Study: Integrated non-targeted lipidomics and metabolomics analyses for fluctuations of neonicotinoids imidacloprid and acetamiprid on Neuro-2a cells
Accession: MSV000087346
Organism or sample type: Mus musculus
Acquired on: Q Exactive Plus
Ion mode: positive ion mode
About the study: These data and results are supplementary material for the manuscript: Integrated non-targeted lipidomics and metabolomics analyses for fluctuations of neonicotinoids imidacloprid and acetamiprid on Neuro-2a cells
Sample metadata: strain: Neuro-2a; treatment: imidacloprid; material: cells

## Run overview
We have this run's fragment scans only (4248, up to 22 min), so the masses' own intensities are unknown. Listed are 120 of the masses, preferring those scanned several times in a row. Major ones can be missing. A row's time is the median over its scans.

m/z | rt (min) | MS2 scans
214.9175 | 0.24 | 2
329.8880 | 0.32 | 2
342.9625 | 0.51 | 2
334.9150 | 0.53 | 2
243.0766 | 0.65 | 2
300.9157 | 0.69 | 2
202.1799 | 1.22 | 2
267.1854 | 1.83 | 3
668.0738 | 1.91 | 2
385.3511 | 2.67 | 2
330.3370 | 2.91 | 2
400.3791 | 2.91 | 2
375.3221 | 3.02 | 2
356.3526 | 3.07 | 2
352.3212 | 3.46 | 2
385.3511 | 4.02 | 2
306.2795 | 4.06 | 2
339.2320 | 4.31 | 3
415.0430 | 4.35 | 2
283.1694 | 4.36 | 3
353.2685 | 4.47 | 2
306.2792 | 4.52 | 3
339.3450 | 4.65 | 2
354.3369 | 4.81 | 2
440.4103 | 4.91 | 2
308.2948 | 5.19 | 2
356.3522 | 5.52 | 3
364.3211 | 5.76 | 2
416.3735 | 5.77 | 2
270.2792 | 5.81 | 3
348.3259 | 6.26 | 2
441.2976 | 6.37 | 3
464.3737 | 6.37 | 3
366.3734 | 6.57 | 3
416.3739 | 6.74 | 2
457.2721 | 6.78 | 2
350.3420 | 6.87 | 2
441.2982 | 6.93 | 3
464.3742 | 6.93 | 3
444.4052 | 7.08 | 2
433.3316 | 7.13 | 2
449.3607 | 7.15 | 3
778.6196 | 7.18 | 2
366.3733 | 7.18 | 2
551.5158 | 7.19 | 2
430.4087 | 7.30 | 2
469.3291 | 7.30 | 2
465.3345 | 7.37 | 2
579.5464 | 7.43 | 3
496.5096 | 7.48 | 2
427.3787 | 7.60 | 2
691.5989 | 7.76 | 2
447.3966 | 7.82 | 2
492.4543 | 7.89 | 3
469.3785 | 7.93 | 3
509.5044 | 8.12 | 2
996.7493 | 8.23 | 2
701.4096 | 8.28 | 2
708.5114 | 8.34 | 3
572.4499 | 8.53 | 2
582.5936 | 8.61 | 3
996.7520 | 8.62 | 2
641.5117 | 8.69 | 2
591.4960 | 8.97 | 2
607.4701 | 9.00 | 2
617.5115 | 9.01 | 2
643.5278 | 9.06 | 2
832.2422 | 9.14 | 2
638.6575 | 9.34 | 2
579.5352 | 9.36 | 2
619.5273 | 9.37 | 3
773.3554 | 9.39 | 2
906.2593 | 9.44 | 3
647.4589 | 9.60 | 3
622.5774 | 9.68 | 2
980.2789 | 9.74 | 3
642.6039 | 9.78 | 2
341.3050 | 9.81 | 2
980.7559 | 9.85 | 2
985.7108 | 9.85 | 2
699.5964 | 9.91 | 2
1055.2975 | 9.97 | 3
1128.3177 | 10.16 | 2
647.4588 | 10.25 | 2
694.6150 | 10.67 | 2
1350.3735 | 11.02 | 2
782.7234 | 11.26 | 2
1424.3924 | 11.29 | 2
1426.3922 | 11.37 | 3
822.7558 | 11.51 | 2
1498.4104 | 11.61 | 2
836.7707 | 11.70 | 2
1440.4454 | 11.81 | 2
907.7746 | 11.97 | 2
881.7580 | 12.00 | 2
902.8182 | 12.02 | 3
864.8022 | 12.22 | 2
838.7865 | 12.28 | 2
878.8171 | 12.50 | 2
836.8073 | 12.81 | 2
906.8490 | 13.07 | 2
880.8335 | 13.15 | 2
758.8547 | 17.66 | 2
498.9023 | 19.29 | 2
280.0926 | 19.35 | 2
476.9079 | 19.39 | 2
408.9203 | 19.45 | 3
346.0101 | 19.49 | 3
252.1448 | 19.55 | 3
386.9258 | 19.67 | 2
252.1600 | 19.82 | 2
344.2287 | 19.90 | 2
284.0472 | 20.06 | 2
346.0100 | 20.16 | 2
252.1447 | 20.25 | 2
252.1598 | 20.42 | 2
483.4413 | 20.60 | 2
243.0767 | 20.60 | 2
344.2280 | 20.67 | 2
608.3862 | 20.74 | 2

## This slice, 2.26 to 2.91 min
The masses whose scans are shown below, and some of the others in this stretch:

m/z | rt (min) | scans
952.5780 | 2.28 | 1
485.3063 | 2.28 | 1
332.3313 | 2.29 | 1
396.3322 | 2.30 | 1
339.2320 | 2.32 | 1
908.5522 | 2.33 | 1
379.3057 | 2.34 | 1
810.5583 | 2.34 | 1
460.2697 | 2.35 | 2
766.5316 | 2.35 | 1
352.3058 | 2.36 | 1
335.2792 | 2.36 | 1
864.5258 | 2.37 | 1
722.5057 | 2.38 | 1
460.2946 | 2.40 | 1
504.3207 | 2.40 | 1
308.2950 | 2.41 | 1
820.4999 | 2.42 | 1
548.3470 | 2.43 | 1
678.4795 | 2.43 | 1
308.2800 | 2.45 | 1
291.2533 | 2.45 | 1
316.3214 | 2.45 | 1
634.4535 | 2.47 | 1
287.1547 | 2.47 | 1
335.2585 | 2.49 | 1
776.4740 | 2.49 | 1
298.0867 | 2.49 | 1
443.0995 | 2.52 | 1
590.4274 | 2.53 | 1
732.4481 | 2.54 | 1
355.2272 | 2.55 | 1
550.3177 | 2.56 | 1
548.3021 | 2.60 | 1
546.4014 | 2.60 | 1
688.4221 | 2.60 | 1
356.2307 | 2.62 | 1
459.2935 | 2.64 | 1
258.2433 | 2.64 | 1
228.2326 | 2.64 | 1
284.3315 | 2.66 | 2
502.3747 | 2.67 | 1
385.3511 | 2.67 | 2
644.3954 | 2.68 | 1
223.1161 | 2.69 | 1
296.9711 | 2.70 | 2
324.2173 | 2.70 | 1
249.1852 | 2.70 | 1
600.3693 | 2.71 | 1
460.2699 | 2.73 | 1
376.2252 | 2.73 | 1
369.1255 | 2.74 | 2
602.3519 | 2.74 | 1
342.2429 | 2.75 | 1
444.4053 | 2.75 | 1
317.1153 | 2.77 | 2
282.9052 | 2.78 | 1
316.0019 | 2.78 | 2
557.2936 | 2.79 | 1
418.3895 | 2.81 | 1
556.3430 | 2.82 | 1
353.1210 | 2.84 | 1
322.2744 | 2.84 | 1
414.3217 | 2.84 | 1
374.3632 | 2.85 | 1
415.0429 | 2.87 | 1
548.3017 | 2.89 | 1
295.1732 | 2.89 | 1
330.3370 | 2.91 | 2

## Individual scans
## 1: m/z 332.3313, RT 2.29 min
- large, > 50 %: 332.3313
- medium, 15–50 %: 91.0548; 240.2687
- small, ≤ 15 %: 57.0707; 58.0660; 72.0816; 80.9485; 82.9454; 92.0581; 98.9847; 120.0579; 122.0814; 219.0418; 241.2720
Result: [M]+ of C23H42N: Benzyl-dimethyl-tetradecylammonium, CCCCCCCCCCCCCC[N+](C)(C)Cc1ccccc1, or an isomer much like it. Estimated probability 0.94.
Peak formulas, by exact mass: 58.0660 C3H8N+; 72.0816 C4H10N+; 91.0548 C7H7+; 240.2687 C16H34N+ (C7H8 lost); 332.3313 precursor

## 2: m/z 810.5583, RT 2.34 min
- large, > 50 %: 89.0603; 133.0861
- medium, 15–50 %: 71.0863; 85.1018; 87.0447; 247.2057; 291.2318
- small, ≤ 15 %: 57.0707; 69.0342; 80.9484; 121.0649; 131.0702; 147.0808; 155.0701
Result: Tentatively CCCCCCCCCc1ccc(OCCOCCOCCOCCOCCOCCOCCOCCOCCOCCOCCOCCOCCO)cc1 or a related isomer (C41H76O14, [M+NH4]+). Estimated probability 0.52.
Peak formulas, by exact mass: 57.0707 C4H9+; 69.0342 C4H5O+; 71.0863 C5H11+; 85.1018 C6H13+; 87.0447 C4H7O2+; 89.0603 C4H9O2+; 121.0649 C8H9O+; 131.0702 C6H11O3+; 133.0861 C6H13O3+; 147.0808 C10H11O+; 155.0701 C8H11O3+; 247.2057 C17H27O+; 291.2318 C19H31O2+
Candidates for C41H76O14 [M+NH4]+, with the chance of each: CCCCCCCCCc1ccc(OCCOCCOCCOCCOCCOCCOCCOCCOCCOCCOCCOCCOCCO)cc1 (0.23); CCCCCCC(C)(C)c1ccc(OCCOCCOCCOCCOCCOCCOCCOCCOCCOCCOCCOCCOCCO)cc1 (0.05); CCC(C)CCC(CC)c1ccc(OCCOCCOCCOCCOCCOCCOCCOCCOCCOCCOCCOCCOCCO)cc1 (0.05); CCCCCC(C)(CC)c1ccc(OCCOCCOCCOCCOCCOCCOCCOCCOCCOCCOCCOCCOCCO)cc1 (0.03); none of these (0.64)

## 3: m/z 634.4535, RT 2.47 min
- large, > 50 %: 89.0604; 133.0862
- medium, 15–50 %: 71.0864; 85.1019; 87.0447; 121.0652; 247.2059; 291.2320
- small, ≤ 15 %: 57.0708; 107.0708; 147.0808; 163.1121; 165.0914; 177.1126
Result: Level 2: Nonoxynol-9 | C33H60O10 | [M+NH4]+ | CCCCCCCCCc1ccc(OCCOCCOCCOCCOCCOCCOCCOCCOCCO)cc1.
Peak formulas, by exact mass: 57.0708 C4H9+ (piece *CCCC); 71.0864 C5H11+ (piece *CCCCC); 85.1019 C6H13+ (piece *CCCCCC); 87.0447 C4H7O2+; 89.0604 C4H9O2+ (piece *CCOCCO); 107.0708 C4H11O3+ (piece *OCCOCCO); 121.0652 C8H9O+; 133.0862 C6H13O3+ (piece *CCOCCOCCO); 147.0808 C10H11O+; 163.1121 C11H15O+; 165.0914 C10H13O2+; 177.1126 C8H17O4+ (piece *CCOCCOCCOCCO); 247.2059 C17H27O+ (piece *CCOc1ccc(CCCCCCCCC)cc1); 291.2320 C19H31O2+ (piece *CCOCCOc1ccc(CCCCCCCCC)cc1)

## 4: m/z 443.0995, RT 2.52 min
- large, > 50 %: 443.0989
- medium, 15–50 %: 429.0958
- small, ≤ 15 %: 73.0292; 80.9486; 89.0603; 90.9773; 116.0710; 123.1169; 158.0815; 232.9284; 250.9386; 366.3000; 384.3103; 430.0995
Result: Low-mass fragments fit 116.0710 C5H10NO2+, 89.0603 C4H9O2+, 73.0292 C3H5O2+. Commonly read as 89.0603 (polyethylene glycol unit), though other structures fit.

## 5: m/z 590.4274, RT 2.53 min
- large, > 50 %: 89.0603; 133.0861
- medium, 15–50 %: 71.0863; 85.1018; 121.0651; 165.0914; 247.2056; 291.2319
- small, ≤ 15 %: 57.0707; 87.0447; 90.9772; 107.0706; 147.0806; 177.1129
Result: Tentatively CCCCCCCCCc1ccc(OCCOCCOCCOCCOCCOCCOCCOCCO)cc1 or a related isomer (C31H56O9, [M+NH4]+). Estimated probability 0.53.
Peak formulas, by exact mass: 57.0707 C4H9+; 71.0863 C5H11+; 85.1018 C6H13+; 87.0447 C4H7O2+; 107.0706 C4H11O3+; 121.0651 C8H9O+; 147.0806 C10H11O+; 165.0914 C10H13O2+; 247.2056 C17H27O+; 291.2319 C19H31O2+
Candidates for C31H56O9 [M+NH4]+, with the chance of each: CCCCCCCCCc1ccc(OCCOCCOCCOCCOCCOCCOCCOCCO)cc1 (0.42); CCCCCCC(C)(C)c1ccc(OCCOCCOCCOCCOCCOCCOCCOCCO)cc1 (0.07); CCC(C)CCC(CC)c1ccc(OCCOCCOCCOCCOCCOCCOCCOCCO)cc1 (0.03); none of these (0.48)

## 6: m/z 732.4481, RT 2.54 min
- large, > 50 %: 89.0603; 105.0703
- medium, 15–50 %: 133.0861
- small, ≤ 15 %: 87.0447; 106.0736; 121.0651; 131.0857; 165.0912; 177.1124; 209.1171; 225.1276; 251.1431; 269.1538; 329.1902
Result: Low-mass fragments fit 131.0857 C10H11+, 105.0703 C8H9+, 89.0603 C4H9O2+, 87.0447 C4H7O2+. Commonly read as 89.0603 (polyethylene glycol unit), though other structures fit.

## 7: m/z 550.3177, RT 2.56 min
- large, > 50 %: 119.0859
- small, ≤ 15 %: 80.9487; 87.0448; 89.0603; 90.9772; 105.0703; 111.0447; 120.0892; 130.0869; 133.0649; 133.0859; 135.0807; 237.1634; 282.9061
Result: Low-mass fragments fit 119.0859 C9H11+, 105.0703 C8H9+, 89.0603 C4H9O2+.

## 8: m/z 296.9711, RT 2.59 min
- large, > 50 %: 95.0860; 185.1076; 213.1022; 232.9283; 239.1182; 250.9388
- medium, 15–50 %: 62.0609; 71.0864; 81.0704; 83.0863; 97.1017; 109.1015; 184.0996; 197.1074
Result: Low-mass fragments fit 95.0860 C7H11+, 83.0863 C6H11+, 81.0704 C6H9+, 71.0864 C5H11+, 62.0609 C2H8NO+.

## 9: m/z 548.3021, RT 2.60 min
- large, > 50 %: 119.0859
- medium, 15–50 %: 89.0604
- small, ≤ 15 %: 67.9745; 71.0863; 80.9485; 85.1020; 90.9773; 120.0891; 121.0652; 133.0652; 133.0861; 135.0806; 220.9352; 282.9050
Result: Low-mass fragments fit 119.0859 C9H11+, 89.0604 C4H9O2+. Commonly read as 89.0604 (polyethylene glycol unit), though other structures fit.

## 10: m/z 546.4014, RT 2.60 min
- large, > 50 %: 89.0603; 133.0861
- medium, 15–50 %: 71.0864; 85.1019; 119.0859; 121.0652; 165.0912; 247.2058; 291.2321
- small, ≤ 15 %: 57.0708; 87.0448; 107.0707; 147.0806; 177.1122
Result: Likely formula C29H52O8 ([M+NH4]+, ion C29H56NO8+). Estimated probability 0.97. Likely class: Phenol ethers.
Peak formulas, by exact mass: 57.0708 C4H9+; 71.0864 C5H11+; 85.1019 C6H13+; 87.0448 C4H7O2+; 107.0707 C4H11O3+; 119.0859 C9H11+; 121.0652 C8H9O+; 147.0806 C10H11O+; 165.0912 C10H13O2+; 247.2058 C17H27O+; 291.2321 C19H31O2+
Candidates for C29H52O8 [M+NH4]+, with the chance of each: CCCCCCCCCc1ccc(OCCOCCOCCOCCOCCOCCOCCO)cc1 (0.49); CCCCCCC(C)(C)c1ccc(OCCOCCOCCOCCOCCOCCOCCO)cc1 (0.06); CCC(C)CCC(CC)c1ccc(OCCOCCOCCOCCOCCOCCOCCO)cc1 (0.05); CC(C)CCCCCCc1ccc(OCCOCCOCCOCCOCCOCCOCCO)cc1 (0.03); none of these (0.37)

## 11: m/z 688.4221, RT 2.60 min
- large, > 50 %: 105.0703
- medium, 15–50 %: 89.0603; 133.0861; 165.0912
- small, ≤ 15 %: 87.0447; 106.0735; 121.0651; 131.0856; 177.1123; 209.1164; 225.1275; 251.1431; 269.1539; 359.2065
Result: Low-mass fragments fit 105.0703 C8H9+, 89.0603 C4H9O2+, 87.0447 C4H7O2+. Commonly read as 89.0603 (polyethylene glycol unit), though other structures fit.

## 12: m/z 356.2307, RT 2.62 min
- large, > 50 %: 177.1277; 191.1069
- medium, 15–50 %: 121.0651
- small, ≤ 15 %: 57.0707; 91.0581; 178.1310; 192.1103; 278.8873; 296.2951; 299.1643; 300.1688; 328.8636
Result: Likely formula C23H30O3 ([M+H]+, ion C23H31O3+). The selected precursor is its M+1 isotope peak. Estimated probability 0.83.

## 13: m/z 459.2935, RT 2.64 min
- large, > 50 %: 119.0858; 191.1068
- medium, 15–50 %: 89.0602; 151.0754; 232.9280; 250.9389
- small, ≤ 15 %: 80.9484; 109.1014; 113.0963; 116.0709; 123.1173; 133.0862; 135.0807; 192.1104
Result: Low-mass fragments fit 119.0858 C9H11+, 116.0709 C5H10NO2+, 109.1014 C8H13+, 89.0602 C4H9O2+. Commonly read as 89.0602 (polyethylene glycol unit), though other structures fit.

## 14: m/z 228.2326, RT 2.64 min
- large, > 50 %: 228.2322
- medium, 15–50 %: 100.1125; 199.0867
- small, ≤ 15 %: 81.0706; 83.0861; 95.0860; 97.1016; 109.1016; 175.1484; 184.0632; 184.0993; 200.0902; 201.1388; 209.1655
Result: Tentative composition C14H30NO+. The call may need more than this one scan.

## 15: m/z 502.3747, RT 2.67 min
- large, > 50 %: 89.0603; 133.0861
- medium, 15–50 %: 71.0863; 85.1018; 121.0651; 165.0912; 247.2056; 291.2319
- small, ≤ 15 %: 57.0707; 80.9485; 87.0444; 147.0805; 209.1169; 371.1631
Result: Tentatively CCCCCCCCCc1ccc(OCCOCCOCCOCCOCCOCCO)cc1 (C27H48O7, [M+NH4]+). Estimated probability 0.55.
Peak formulas, by exact mass: 57.0707 C4H9+; 71.0863 C5H11+; 85.1018 C6H13+; 87.0444 C4H7O2+; 121.0651 C8H9O+; 147.0805 C10H11O+; 165.0912 C10H13O2+; 247.2056 C17H27O+
Candidates for C27H48O7 [M+NH4]+, with the chance of each: CCCCCCCCCc1ccc(OCCOCCOCCOCCOCCOCCO)cc1 (0.55); CCCCCCCCCc1ccccc1OCCOCCOCCOCCOCCOCCO (0.03); none of these (0.42)

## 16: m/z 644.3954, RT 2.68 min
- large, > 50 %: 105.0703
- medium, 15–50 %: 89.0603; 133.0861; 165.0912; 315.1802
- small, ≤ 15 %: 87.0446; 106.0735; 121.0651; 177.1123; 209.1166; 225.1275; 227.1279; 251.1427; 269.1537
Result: Low-mass fragments fit 105.0703 C8H9+, 89.0603 C4H9O2+. Commonly read as 89.0603 (polyethylene glycol unit), though other structures fit.

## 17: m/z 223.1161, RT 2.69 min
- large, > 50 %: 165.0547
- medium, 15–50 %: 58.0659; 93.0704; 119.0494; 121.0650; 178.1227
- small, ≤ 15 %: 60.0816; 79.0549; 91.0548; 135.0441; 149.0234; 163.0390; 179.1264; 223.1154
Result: The ion is C12H16NO3+. The selected precursor is its M+1 isotope peak. Estimated probability 0.91.

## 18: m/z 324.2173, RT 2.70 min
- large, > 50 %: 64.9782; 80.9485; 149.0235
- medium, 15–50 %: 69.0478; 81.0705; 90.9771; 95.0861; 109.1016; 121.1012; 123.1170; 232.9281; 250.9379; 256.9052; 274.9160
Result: Tentative composition C18H30NO4+. Estimated probability 0.60.
Peak formulas, by exact mass: 81.0705 C6H9+; 95.0861 C7H11+; 109.1016 C8H13+; 121.1012 C9H13+; 149.0235 C8H5O3+

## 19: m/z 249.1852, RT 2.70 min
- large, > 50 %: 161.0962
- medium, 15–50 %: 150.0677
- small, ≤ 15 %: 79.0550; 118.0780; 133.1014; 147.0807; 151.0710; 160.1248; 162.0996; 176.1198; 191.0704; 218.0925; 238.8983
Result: Likely formula C16H24O2 ([M+H]+, ion C16H25O2+). Estimated probability 0.86.
Peak formulas, by exact mass: 150.0677 C9H10O2+•; 161.0962 C11H13O+ (C5H12O lost)

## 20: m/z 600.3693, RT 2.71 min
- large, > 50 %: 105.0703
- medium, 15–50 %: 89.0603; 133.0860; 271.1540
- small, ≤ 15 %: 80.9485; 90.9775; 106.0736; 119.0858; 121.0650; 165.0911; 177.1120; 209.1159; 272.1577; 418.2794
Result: Low-mass fragments fit 119.0858 C9H11+, 105.0703 C8H9+, 89.0603 C4H9O2+. Commonly read as 89.0603 (polyethylene glycol unit), though other structures fit.

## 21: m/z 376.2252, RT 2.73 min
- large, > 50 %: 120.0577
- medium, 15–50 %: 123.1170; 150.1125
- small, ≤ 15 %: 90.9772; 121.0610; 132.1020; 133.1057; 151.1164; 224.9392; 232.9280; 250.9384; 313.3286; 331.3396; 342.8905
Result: Low-mass fragments fit 150.1125 C6H16NO3+. Candidate ion formulas, none certain: C18H35NO5P+, score 0.41.

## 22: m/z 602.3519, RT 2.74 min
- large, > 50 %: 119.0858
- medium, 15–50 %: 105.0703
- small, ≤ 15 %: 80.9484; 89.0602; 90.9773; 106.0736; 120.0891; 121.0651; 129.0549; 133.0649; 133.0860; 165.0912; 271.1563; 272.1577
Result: Low-mass fragments fit 119.0858 C9H11+, 105.0703 C8H9+, 89.0602 C4H9O2+.

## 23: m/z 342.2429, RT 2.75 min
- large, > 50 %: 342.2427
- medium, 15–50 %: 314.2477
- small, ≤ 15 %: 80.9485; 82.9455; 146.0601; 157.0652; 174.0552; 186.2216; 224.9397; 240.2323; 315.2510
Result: Tentatively 4-(dodecylamino)naphthalene-1,2-dione, CCCCCCCCCCCCNC1=CC(=O)C(=O)c2ccccc21 or a related isomer (C22H31NO2, [M+H]+). Estimated probability 0.62.
Peak formulas, by exact mass: 157.0652 C11H9O+; 174.0552 C10H8NO2+; 314.2477 C21H32NO+ (CO lost); 342.2427 precursor

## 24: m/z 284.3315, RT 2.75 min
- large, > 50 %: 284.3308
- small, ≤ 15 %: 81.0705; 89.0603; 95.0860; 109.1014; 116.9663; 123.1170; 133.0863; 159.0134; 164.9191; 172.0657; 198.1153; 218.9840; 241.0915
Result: Tentative composition C19H42N+. The call may need more than this one scan.

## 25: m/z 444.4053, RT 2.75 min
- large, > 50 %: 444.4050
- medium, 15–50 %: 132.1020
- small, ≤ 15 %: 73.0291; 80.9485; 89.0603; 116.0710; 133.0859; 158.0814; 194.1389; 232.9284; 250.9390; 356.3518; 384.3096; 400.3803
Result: Tentative composition C26H54NO4+. Estimated probability 0.69.
Peak formulas, by exact mass: 73.0291 C3H5O2+; 116.0710 C5H10NO2+; 132.1020 C6H14NO2+; 158.0814 C7H12NO3+; 194.1389 C8H20NO4+; 400.3803 C24H50NO3+ (C2H4O lost); 444.4050 precursor
Candidates for C26H54NO4 [M]+, with the chance of each: CCCCCCCCC=CCCCCCCCC[N+](CCO)(CCO)CCOCCO (in silico) (0.15); none of these (0.85)

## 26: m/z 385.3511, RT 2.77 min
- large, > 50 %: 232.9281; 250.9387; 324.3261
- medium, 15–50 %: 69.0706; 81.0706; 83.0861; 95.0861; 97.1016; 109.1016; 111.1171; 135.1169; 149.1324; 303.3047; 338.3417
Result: The ion is C23H46NO3+. The selected precursor is its M+1 isotope peak. Estimated probability 0.97.

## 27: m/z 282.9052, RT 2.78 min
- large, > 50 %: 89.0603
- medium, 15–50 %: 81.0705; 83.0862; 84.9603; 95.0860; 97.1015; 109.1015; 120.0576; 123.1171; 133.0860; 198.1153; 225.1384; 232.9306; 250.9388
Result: Low-mass fragments fit 81.0705 C6H9+.

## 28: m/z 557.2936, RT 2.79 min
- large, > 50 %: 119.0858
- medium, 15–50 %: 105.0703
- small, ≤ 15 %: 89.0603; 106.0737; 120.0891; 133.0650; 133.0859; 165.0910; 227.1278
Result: Low-mass fragments fit 119.0858 C9H11+, 105.0703 C8H9+, 89.0603 C4H9O2+.

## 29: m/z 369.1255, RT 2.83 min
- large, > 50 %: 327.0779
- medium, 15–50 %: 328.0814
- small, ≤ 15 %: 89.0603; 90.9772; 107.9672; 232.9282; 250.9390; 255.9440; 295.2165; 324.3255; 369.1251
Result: [M+H]+ of C21H21O4P; probably 2-Isopropylphenyl diphenyl phosphate, CC(C)c1ccccc1OP(=O)(Oc1ccccc1)Oc1ccccc1 or a near isomer. Estimated probability 0.73.
Peak formulas, by exact mass: 327.0779 C18H16O4P+ (C3H6 lost); 369.1251 precursor
Candidates for C21H21O4P [M+H]+, with the chance of each: 2-Isopropylphenyl diphenyl phosphate, CC(C)c1ccccc1OP(=O)(Oc1ccccc1)Oc1ccccc1 (0.26); diphenyl (4-propan-2-ylphenyl) phosphate, CC(C)c1ccc(OP(=O)(Oc2ccccc2)Oc2ccccc2)cc1 (0.09); none of these (0.65)

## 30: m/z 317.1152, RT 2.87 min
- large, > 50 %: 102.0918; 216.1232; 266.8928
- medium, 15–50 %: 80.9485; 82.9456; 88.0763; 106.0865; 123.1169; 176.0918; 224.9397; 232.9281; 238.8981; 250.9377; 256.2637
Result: Low-mass fragments fit 106.0865 C4H12NO2+, 102.0918 C5H12NO+, 88.0763 C4H10NO+.

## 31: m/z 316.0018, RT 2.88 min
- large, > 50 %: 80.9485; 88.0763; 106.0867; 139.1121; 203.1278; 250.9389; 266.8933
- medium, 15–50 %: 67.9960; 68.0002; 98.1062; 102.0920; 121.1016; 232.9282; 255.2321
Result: Low-mass fragments fit 106.0867 C4H12NO2+, 102.0920 C5H12NO+, 88.0763 C4H10NO+.

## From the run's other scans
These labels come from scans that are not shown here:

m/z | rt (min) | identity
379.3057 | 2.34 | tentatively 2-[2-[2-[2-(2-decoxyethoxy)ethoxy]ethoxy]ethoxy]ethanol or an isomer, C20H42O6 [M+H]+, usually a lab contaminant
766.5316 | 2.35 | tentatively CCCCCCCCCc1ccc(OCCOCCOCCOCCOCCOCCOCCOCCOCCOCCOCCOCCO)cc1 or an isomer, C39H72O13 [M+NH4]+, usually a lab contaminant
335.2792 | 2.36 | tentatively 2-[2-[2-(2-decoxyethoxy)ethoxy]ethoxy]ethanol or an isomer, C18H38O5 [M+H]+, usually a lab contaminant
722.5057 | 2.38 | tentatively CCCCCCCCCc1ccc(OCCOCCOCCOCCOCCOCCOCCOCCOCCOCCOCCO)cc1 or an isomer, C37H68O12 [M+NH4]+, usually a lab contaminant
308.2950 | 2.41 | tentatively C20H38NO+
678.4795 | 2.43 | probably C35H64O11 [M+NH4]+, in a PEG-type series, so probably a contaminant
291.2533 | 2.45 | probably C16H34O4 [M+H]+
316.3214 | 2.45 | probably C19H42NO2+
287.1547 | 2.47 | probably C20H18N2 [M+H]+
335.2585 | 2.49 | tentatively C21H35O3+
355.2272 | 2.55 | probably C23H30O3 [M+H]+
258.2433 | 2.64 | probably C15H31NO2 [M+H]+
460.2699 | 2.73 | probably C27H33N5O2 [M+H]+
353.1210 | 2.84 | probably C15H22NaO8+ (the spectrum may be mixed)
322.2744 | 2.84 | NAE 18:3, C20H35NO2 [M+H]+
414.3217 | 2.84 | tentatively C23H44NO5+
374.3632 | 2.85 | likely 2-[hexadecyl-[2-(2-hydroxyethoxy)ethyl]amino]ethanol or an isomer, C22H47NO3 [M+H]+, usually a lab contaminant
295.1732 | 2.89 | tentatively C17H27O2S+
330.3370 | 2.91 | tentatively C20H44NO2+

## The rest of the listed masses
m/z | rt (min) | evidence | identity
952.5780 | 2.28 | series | likely a PEG-type polymer or detergent, in a series with steps of C2H4O
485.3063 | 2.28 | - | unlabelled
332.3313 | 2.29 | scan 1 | Benzyl-dimethyl-tetradecylammonium or an isomer, C23H42N [M]+, usually a lab contaminant
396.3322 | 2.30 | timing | probably [M+NH4]+ of the molecule that gives 379.3057 (C20H42O6), usually a lab contaminant
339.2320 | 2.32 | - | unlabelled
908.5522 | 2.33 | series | likely a PEG-type polymer or detergent, in a series with steps of C2H4O
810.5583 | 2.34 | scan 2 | tentatively CCCCCCCCCc1ccc(OCCOCCOCCOCCOCCOCCOCCOCCOCCOCCOCCOCCOCCO)cc1 or an isomer, C41H76O14 [M+NH4]+, usually a lab contaminant
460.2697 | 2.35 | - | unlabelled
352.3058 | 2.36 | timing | probably [M+NH4]+ of the molecule that gives 335.2792 (C18H38O5), usually a lab contaminant
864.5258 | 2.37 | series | likely a PEG-type polymer or detergent, in a series with steps of C2H4O
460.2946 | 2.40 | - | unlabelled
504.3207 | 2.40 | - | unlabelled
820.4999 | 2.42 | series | likely a PEG-type polymer or detergent, in a series with steps of C2H4O
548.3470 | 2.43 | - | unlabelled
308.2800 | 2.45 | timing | probably [M+NH4]+ of the molecule that gives 291.2533 (C16H34O4)
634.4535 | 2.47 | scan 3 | putatively Nonoxynol-9, C33H60O10 [M+NH4]+, usually a lab contaminant
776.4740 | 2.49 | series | likely a PEG-type polymer or detergent, in a series with steps of C2H4O
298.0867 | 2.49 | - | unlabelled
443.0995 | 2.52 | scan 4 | unlabelled
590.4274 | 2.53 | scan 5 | tentatively CCCCCCCCCc1ccc(OCCOCCOCCOCCOCCOCCOCCOCCO)cc1 or an isomer, C31H56O9 [M+NH4]+, usually a lab contaminant
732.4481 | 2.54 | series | likely a PEG-type polymer or detergent, in a series with steps of C2H4O
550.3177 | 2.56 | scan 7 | unlabelled
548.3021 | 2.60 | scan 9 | unlabelled
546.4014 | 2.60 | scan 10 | probably C29H52O8 [M+NH4]+, in a PEG-type series, so probably a contaminant
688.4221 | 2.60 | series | likely a PEG-type polymer or detergent, in a series with steps of C2H4O
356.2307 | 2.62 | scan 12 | perhaps an isotope peak of C23H31O3+
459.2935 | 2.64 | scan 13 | unlabelled
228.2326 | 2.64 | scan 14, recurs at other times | tentatively C14H30NO+ (perhaps background, or a peak's tail)
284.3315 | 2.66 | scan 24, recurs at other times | tentatively C19H42N+ (perhaps background, or a peak's tail)
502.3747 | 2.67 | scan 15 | tentatively CCCCCCCCCc1ccc(OCCOCCOCCOCCOCCOCCO)cc1, C27H48O7 [M+NH4]+, usually a lab contaminant
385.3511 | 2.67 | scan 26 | perhaps an isotope peak of C23H46NO3+
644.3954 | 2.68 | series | likely a PEG-type polymer or detergent, in a series with steps of C2H4O
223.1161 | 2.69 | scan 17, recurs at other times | perhaps an isotope peak of C12H16NO3+ (perhaps background, or a peak's tail)
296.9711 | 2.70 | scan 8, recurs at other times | unlabelled (perhaps background, or a peak's tail)
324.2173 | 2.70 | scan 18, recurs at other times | tentatively C18H30NO4+ (perhaps background, or a peak's tail)
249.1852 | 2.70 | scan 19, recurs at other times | probably C16H24O2 [M+H]+ (perhaps background, or a peak's tail)
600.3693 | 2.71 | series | likely a PEG-type polymer or detergent, in a series with steps of C2H4O
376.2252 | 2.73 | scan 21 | unlabelled
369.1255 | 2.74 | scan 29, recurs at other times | likely 2-Isopropylphenyl diphenyl phosphate or an isomer, C21H21O4P [M+H]+, usually a lab contaminant (perhaps background, or a peak's tail)
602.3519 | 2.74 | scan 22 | unlabelled
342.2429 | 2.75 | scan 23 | tentatively 4-(dodecylamino)naphthalene-1,2-dione or an isomer, C22H31NO2 [M+H]+
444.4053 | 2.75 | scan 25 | tentatively C26H54NO4+
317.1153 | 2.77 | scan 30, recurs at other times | unlabelled (perhaps background, or a peak's tail)
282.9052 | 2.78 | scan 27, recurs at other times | unlabelled (perhaps background, or a peak's tail)
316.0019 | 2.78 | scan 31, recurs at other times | unlabelled (perhaps background, or a peak's tail)
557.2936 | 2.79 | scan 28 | unlabelled
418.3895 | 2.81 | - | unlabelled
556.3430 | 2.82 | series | likely a PEG-type polymer or detergent, in a series with steps of C2H4O
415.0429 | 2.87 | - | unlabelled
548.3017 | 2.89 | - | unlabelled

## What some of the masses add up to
- At 2.34 min, 2 masses probably come from one molecule, tentatively 2-[2-[2-[2-(2-decoxyethoxy)ethoxy]ethoxy]ethoxy]ethanol or an isomer (C20H42O6), usually a lab contaminant: 379.3057 [M+H]+ and 396.3322 [M+NH4]+.
- At 2.36 min, 2 masses probably come from one molecule, tentatively 2-[2-[2-(2-decoxyethoxy)ethoxy]ethoxy]ethanol or an isomer (C18H38O5), usually a lab contaminant: 335.2792 [M+H]+ and 352.3058 [M+NH4]+.
- At 2.45 min, 2 masses probably come from one molecule, C16H34O4: 291.2533 [M+H]+ and 308.2800 [M+NH4]+.